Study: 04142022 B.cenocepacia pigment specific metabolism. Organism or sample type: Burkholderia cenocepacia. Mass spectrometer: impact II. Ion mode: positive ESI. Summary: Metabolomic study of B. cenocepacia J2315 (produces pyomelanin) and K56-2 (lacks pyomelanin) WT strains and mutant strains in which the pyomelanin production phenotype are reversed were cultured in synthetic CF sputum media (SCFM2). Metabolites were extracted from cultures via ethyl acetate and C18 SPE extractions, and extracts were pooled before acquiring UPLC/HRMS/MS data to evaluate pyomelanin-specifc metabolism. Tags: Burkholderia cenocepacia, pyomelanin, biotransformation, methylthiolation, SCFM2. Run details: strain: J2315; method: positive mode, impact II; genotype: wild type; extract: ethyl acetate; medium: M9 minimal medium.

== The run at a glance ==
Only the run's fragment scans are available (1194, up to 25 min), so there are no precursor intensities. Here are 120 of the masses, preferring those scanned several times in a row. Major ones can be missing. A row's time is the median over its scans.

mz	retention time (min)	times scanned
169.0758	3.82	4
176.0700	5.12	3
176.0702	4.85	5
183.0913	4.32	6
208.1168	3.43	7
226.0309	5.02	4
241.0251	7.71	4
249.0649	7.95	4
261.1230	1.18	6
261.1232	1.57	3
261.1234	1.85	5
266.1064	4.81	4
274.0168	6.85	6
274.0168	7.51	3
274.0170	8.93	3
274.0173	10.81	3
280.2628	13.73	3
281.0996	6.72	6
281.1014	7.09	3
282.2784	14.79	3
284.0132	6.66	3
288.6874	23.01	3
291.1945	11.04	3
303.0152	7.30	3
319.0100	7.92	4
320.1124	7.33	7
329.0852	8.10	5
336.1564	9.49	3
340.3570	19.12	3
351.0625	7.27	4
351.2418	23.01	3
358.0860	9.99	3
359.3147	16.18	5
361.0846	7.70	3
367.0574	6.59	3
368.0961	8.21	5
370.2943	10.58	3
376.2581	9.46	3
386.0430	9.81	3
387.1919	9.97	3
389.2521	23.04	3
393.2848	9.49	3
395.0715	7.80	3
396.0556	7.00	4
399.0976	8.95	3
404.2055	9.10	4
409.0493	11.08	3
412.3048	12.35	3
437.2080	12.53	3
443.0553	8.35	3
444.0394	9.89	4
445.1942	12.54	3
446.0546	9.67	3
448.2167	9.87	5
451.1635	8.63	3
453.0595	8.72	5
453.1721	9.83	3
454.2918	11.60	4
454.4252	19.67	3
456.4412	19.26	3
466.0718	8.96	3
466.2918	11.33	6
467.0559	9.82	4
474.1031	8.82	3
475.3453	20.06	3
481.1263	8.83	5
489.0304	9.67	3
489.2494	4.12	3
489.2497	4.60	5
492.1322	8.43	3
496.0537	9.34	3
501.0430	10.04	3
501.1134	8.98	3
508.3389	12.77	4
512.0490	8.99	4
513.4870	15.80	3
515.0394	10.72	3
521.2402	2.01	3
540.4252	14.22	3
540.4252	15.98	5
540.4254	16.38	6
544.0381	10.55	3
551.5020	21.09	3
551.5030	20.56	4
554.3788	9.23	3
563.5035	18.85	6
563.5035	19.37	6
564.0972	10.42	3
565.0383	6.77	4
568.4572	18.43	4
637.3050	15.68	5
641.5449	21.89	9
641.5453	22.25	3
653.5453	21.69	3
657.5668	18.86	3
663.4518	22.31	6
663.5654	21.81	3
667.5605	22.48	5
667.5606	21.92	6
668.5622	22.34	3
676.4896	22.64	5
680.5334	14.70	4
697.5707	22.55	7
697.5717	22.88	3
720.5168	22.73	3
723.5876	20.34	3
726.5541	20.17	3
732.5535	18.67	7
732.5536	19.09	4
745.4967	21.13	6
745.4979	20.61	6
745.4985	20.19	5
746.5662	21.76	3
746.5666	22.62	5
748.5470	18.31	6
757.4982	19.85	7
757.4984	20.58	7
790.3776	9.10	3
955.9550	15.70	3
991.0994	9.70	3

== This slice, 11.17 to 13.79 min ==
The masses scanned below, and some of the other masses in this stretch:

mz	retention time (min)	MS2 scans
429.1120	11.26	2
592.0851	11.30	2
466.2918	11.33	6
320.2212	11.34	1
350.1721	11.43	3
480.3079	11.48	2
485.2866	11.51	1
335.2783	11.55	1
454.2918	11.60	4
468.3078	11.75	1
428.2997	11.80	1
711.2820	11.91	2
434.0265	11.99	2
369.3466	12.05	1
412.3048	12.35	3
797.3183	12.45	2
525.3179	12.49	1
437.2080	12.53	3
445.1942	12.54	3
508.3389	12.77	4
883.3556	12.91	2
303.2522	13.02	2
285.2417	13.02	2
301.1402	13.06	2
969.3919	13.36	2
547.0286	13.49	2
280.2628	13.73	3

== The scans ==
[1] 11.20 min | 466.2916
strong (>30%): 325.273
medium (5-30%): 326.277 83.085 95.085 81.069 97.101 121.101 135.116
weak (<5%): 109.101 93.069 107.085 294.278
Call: LPE 17:1, C22H44NO7P, [M+H]+; lysophosphatidylethanolamine by its class-specific fragments.
Peaks: 81.069 = C6H9+; 83.085 = C6H11+; 93.069 = C7H9+; 95.085 = C7H11+; 97.101 = C7H13+; 107.085 = C8H11+; 109.101 = C8H13+; 121.101 = C9H13+; 135.116 = C10H15+; 294.278 = C19H36NO+; 325.273 = C20H37O3+

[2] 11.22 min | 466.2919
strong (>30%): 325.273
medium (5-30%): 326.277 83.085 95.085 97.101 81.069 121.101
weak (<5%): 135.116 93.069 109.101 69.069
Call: [M+H]+ of LPE 17:1, C22H44NO7P (rule-based lipid annotation).
Peaks: 69.069 = C5H9+; 81.069 = C6H9+; 83.085 = C6H11+; 93.069 = C7H9+; 95.085 = C7H11+; 97.101 = C7H13+; 109.101 = C8H13+; 121.101 = C9H13+; 135.116 = C10H15+; 325.273 = C20H37O3+

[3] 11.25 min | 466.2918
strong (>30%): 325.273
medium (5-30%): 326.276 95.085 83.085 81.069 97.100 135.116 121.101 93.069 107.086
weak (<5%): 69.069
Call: Level 3: LPE 17:1 | C22H44NO7P | [M+H]+.
Peaks: 69.069 = C5H9+; 81.069 = C6H9+; 83.085 = C6H11+; 93.069 = C7H9+; 95.085 = C7H11+; 97.100 = C7H13+; 107.086 = C8H11+; 121.101 = C9H13+; 135.116 = C10H15+; 325.273 = C20H37O3+

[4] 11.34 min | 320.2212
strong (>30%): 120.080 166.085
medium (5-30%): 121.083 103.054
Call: C19H29NO3, seen as [M+H]+. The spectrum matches Phe-C10:0, CCCCCCCCCC(=O)NC(Cc1ccccc1)C(=O)O (MSI level 2).
Peaks: 103.054 = C8H7+; 120.080 = C8H10N+ phenylalanine immonium; 166.085 = C9H12NO2+

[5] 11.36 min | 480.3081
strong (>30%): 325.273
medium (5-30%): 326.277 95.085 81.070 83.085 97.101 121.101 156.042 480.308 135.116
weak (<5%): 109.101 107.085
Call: Ion formula C23H47NO7P+; adduct and structure open.
Peaks: 81.070 = C6H9+; 83.085 = C6H11+; 95.085 = C7H11+; 97.101 = C7H13+; 107.085 = C8H11+; 109.101 = C8H13+; 121.101 = C9H13+; 135.116 = C10H15+; 156.042 = C3H11NO4P+; 325.273 = C20H37O3+; 480.308 = C23H47NO7P+ (precursor)

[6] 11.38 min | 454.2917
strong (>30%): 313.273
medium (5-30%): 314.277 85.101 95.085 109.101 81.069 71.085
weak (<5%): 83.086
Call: [M+H]+ of LPE 16:0, C21H44NO7P (rule-based lipid annotation).
Peaks: 71.085 = C5H11+; 81.069 = C6H9+; 83.086 = C6H11+; 85.101 = C6H13+; 95.085 = C7H11+; 109.101 = C8H13+; 313.273 = C19H37O3+

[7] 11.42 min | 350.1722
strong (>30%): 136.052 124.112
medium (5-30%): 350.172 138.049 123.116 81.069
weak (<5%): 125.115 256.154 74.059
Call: Small ions: 124.112 C8H14N+, 123.116 C9H15+, 81.069 C6H9+.

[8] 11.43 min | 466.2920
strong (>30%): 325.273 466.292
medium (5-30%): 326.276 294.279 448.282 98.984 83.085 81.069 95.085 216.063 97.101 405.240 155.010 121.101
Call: [M+H]+ of LPE 17:1, C22H44NO7P (rule-based lipid annotation).
Peaks: 81.069 = C6H9+; 83.085 = C6H11+; 95.085 = C7H11+; 97.101 = C7H13+; 98.984 = H4O4P+; 121.101 = C9H13+; 155.010 = C3H8O5P+; 216.063 = C5H15NO6P+; 294.279 = C19H36NO+; 325.273 = C20H37O3+; 405.240 = C20H38O6P+; 448.282 = C22H43NO6P+; 466.292 = C22H45NO7P+ (precursor)

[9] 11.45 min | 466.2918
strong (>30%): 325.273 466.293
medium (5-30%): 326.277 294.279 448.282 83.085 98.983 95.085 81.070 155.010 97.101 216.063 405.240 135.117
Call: LPE 17:1, C22H44NO7P, [M+H]+; lysophosphatidylethanolamine by its class-specific fragments.
Peaks: 81.070 = C6H9+; 83.085 = C6H11+; 95.085 = C7H11+; 97.101 = C7H13+; 98.983 = H4O4P+; 135.117 = C10H15+; 155.010 = C3H8O5P+; 216.063 = C5H15NO6P+; 294.279 = C19H36NO+; 325.273 = C20H37O3+; 405.240 = C20H38O6P+; 448.282 = C22H43NO6P+; 466.293 = C22H45NO7P+ (precursor)

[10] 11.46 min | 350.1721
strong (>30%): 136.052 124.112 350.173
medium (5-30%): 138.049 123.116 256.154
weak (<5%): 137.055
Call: Small ions: 124.112 C8H14N+, 123.116 C9H15+.

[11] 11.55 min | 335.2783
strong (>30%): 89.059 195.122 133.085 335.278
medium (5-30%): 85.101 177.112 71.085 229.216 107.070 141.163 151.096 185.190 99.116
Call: Tentatively 2-[2-[2-(2-decoxyethoxy)ethoxy]ethoxy]ethanol, CCCCCCCCCCOCCOCCOCCOCCO or a related isomer (C18H38O5, [M+H]+).
Peaks: 71.085 = C5H11+; 85.101 = C6H13+; 99.116 = C7H15+; 107.070 = C4H11O3+; 141.163 = C10H21+; 151.096 = C6H15O4+; 185.190 = C12H25O+; 195.122 = C8H19O5+; 229.216 = C14H29O2+; 335.278 = C18H39O5+ (precursor)

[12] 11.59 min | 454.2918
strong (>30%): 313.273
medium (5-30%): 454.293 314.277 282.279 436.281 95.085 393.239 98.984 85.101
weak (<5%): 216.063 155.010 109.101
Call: Level 3: LPE 16:0 | C21H44NO7P | [M+H]+. Branching and the place of the chain on the backbone are not determined.
Peaks: 85.101 = C6H13+; 95.085 = C7H11+; 98.984 = H4O4P+; 109.101 = C8H13+; 155.010 = C3H8O5P+; 216.063 = C5H15NO6P+; 282.279 = C18H36NO+; 313.273 = C19H37O3+; 393.239 = C19H38O6P+; 436.281 = C21H43NO6P+; 454.293 = C21H45NO7P+ (precursor)

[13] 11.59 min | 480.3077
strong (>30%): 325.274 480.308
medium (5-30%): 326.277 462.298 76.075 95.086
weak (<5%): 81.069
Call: C23H47NO7P+; most likely C23H46NO7P as [M+H]+. No structure assigned.
Peaks: 76.075 = C3H10NO+; 81.069 = C6H9+; 95.086 = C7H11+; 325.274 = C20H37O3+; 462.298 = C23H45NO6P+; 480.308 = C23H47NO7P+ (precursor)
Candidates for C23H46NO7P [M+H]+, with the chance of each: CCCCCCCC=CCCCCCCCC(=O)OCC(O)COP(=O)(O)OCCNC (in silico): 15%; CCCCCCC1CC1CCCCCCCC(=O)OCC(O)COP(=O)(O)OCCNC (in silico): 4%; not listed: 81%

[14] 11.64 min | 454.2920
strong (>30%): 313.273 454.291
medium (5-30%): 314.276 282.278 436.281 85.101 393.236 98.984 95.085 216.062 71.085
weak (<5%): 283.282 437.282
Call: Level 3: LPE 16:0 | C21H44NO7P | [M+H]+.
Peaks: 71.085 = C5H11+; 85.101 = C6H13+; 95.085 = C7H11+; 98.984 = H4O4P+; 216.062 = C5H15NO6P+; 282.278 = C18H36NO+; 313.273 = C19H37O3+; 393.236 = C19H38O6P+; 436.281 = C21H43NO6P+; 454.291 = C21H45NO7P+ (precursor)

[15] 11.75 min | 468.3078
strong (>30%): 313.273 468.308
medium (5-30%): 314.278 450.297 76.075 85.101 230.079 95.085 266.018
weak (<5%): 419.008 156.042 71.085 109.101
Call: Ion formula C22H47NO7P+; adduct and structure open. Likely class: Glycerophospholipids.
Peaks: 71.085 = C5H11+; 76.075 = C3H10NO+; 85.101 = C6H13+; 95.085 = C7H11+; 109.101 = C8H13+; 156.042 = C3H11NO4P+; 230.079 = C6H17NO6P+; 313.273 = C19H37O3+; 450.297 = C22H45NO6P+; 468.308 = C22H47NO7P+ (precursor)

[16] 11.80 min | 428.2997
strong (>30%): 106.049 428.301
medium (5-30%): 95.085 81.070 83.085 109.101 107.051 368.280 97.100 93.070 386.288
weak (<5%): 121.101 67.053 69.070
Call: Ion formula C23H42NO6+; adduct and structure open.
Peaks: 67.053 = C5H7+; 69.070 = C5H9+; 81.070 = C6H9+; 83.085 = C6H11+; 93.070 = C7H9+; 95.085 = C7H11+; 97.100 = C7H13+; 106.049 = C3H8NO3+; 109.101 = C8H13+; 121.101 = C9H13+; 368.280 = C21H38NO4+; 386.288 = C21H40NO5+; 428.301 = C23H42NO6+ (precursor)

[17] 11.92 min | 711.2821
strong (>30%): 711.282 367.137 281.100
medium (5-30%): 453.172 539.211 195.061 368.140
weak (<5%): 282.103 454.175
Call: Ion formula C32H48NaO16+; adduct and structure open.
Peaks: 195.061 = C8H12NaO4+; 711.282 = C32H48NaO16+ (precursor)

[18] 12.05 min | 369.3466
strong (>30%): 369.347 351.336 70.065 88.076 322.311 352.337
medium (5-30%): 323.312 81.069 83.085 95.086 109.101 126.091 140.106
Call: C22H45N2O2+; most likely C22H44N2O2 as [M+H]+. No structure assigned.
Peaks: 70.065 = C4H8N+; 81.069 = C6H9+; 83.085 = C6H11+; 88.076 = C4H10NO+; 95.086 = C7H11+; 109.101 = C8H13+; 126.091 = C7H12NO+; 140.106 = C8H14NO+; 322.311 = C21H40NO+; 351.336 = C22H43N2O+; 369.347 = C22H45N2O2+ (precursor)

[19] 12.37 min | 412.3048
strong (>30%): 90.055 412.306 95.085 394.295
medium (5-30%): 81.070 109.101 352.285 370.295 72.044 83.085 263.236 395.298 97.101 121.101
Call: Ion formula C23H42NO5+; adduct and structure open.
Peaks: 72.044 = C3H6NO+; 81.070 = C6H9+; 83.085 = C6H11+; 90.055 = C3H8NO2+; 95.085 = C7H11+; 97.101 = C7H13+; 109.101 = C8H13+; 121.101 = C9H13+; 263.236 = C18H31O+; 352.285 = C21H38NO3+; 370.295 = C21H40NO4+; 394.295 = C23H40NO4+; 412.306 = C23H42NO5+ (precursor)

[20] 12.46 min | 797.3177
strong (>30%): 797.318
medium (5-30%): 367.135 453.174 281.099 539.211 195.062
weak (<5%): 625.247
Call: C36H54NaO18+; most likely C36H54O18 as [M+Na]+. No structure assigned.
Peaks: 195.062 = C8H12NaO4+; 367.135 = C16H24NaO8+; 797.318 = C36H54NaO18+ (precursor)
Candidates for C36H54O18 [M+Na]+, with the chance of each: CC1CC(=O)OC(C)CC(=O)OC(C)CC(=O)OC(C)CC(=O)OC(C)CC(=O)OC(C)CC(=O)OC(C)CC(=O)OC(C)CC(=O)OC(C)CC(=O)O1 (in silico): 18%; not listed: 82%

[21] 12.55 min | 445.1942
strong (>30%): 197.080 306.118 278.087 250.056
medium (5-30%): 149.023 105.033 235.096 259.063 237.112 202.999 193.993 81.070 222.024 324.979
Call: Small ions: 81.070 C6H9+.

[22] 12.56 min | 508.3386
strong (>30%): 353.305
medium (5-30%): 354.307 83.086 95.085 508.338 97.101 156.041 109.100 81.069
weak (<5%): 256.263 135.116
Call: Best ion formula, uncertain: C25H51NO7P+.
Peaks: 81.069 = C6H9+; 83.086 = C6H11+; 95.085 = C7H11+; 97.101 = C7H13+; 109.100 = C8H13+; 135.116 = C10H15+; 156.041 = C3H11NO4P+; 256.263 = C16H34NO+; 353.305 = C22H41O3+; 508.338 = C25H51NO7P+ (precursor)

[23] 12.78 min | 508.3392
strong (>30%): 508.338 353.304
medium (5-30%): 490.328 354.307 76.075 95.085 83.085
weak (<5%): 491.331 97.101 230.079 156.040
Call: C25H51NO7P+; most likely C25H50NO7P as [M+H]+. No structure assigned.
Peaks: 76.075 = C3H10NO+; 83.085 = C6H11+; 95.085 = C7H11+; 97.101 = C7H13+; 353.304 = C22H41O3+; 490.328 = C25H49NO6P+; 508.338 = C25H51NO7P+ (precursor)
Candidates for C25H50NO7P [M+H]+, with the chance of each: CCCCCCCCCC=CCCCCCCCC(=O)OCC(O)COP(=O)(O)OCCNC (in silico): 15%; CCCCCCC1CC1CCCCCCCCCC(=O)OCC(O)COP(=O)(O)OCCNC (in silico): 4%; not listed: 81%

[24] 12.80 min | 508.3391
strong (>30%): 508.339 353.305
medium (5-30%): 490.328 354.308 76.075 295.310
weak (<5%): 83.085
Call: C25H51NO7P+; most likely C25H50NO7P as [M+H]+. No structure assigned.
Peaks: 76.075 = C3H10NO+; 83.085 = C6H11+; 353.305 = C22H41O3+; 490.328 = C25H49NO6P+; 508.339 = C25H51NO7P+ (precursor)
Candidates for C25H50NO7P [M+H]+, with the chance of each: CCCCCCCCCC=CCCCCCCCC(=O)OCC(O)COP(=O)(O)OCCNC (in silico): 15%; CCCCCCC1CC1CCCCCCCCCC(=O)OCC(O)COP(=O)(O)OCCNC (in silico): 4%; not listed: 81%

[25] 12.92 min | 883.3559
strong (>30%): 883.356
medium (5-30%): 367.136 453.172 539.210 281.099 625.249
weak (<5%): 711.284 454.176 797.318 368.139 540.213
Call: Best ion formula, uncertain: C40H60NaO20+.
Peaks: 281.099 = C12H18NaO6+; 883.356 = C40H60NaO20+ (precursor)

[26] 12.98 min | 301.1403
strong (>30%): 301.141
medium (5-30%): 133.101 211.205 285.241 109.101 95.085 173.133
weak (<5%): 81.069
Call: Best ion formula, uncertain: C16H22NaO4+.
Peaks: 81.069 = C6H9+; 95.085 = C7H11+; 109.101 = C8H13+; 133.101 = C10H13+; 301.141 = C16H22NaO4+ (precursor)
Candidates for C16H22O4 [M+Na]+, with the chance of each: Dibutyl phthalate, CCCCOC(=O)c1ccccc1C(=O)OCCCC: 17%; not listed: 83%

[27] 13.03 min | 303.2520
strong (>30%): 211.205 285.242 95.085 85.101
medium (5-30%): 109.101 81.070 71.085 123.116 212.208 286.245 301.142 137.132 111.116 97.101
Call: Lipid MG 14:0 (C17H34O4, [M+H]+), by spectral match.
Peaks: 71.085 = C5H11+; 81.070 = C6H9+; 85.101 = C6H13+; 95.085 = C7H11+; 97.101 = C7H13+; 109.101 = C8H13+; 111.116 = C8H15+; 123.116 = C9H15+; 137.132 = C10H17+; 211.205 = C14H27O+; 285.242 = C17H33O3+

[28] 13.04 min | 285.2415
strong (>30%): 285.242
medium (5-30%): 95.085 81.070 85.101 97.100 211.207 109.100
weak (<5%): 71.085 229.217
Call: Comes out with scan 27, and the two masses fit one molecule, C17H34O4, as [M+H]+ there and [M+H-H2O]+ here. So this ion is probably C17H33O3+.
Peaks: 71.085 = C5H11+; 81.070 = C6H9+; 85.101 = C6H13+; 95.085 = C7H11+; 97.100 = C7H13+; 109.100 = C8H13+; 229.217 = C14H29O2+; 285.242 = C17H33O3+ (precursor)

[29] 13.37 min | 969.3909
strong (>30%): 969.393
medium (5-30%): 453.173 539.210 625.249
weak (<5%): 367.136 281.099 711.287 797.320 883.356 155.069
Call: C44H66NaO22+; most likely C44H66O22 as [M+Na]+. No structure assigned.
Peaks: 155.069 = C8H11O3+; 281.099 = C12H18NaO6+; 969.393 = C44H66NaO22+ (precursor)
Candidates for C44H66O22 [M+Na]+, with the chance of each: CC1CC(=O)OC(C)CC(=O)OC(C)CC(=O)OC(C)CC(=O)OC(C)CC(=O)OC(C)CC(=O)OC(C)CC(=O)OC(C)CC(=O)OC(C)CC(=O)OC(C)CC(=O)OC(C)CC(=O)O1 (in silico): 18%; not listed: 82%

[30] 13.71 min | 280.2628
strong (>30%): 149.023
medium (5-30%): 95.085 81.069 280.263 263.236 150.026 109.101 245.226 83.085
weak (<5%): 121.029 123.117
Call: Best ion formula, uncertain: C18H34NO+. Much of the strong signal is not assigned to this ion.

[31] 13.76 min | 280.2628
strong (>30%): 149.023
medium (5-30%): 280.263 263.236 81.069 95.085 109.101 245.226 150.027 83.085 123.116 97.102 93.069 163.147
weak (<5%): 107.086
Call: Ion formula C18H34NO+; adduct and structure open.

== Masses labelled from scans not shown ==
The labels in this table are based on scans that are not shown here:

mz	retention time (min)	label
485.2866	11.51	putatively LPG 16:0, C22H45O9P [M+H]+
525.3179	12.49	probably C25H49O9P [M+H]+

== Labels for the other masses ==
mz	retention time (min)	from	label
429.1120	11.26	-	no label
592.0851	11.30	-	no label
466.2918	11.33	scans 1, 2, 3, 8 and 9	LPE 17:1, C22H44NO7P [M+H]+
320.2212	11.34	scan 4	putatively Phe-C10:0, C19H29NO3 [M+H]+
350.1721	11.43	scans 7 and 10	no label
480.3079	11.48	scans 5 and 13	probably C23H46NO7P [M+H]+
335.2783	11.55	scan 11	tentatively 2-[2-[2-(2-decoxyethoxy)ethoxy]ethoxy]ethanol or an isomer, C18H38O5 [M+H]+, usually a lab contaminant
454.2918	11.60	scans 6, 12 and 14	LPE 16:0, C21H44NO7P [M+H]+
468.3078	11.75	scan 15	C22H47NO7P+
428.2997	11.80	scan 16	C23H42NO6+
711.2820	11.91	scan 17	C32H48NaO16+
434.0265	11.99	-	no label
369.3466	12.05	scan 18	probably C22H44N2O2 [M+H]+
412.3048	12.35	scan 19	C23H42NO5+
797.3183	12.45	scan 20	probably C36H54O18 [M+Na]+
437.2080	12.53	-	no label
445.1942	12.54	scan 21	no label
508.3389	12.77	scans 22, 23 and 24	probably C25H50NO7P [M+H]+
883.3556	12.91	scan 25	tentatively C40H60NaO20+
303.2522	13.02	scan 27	putatively MG 14:0, C17H34O4 [M+H]+
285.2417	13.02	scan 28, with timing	probably [M+H-H2O]+ of the molecule that gives 303.2522 (putatively MG 14:0)
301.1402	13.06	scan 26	tentatively C16H22NaO4+
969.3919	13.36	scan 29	probably C44H66O22 [M+Na]+
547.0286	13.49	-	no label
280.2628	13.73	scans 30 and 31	tentatively C18H34NO+ (the spectrum may be mixed)

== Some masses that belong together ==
- At 13.02 min, 2 masses probably come from one molecule, putatively MG 14:0 (C17H34O4): 303.2522 [M+H]+ and 285.2417 [M+H-H2O]+.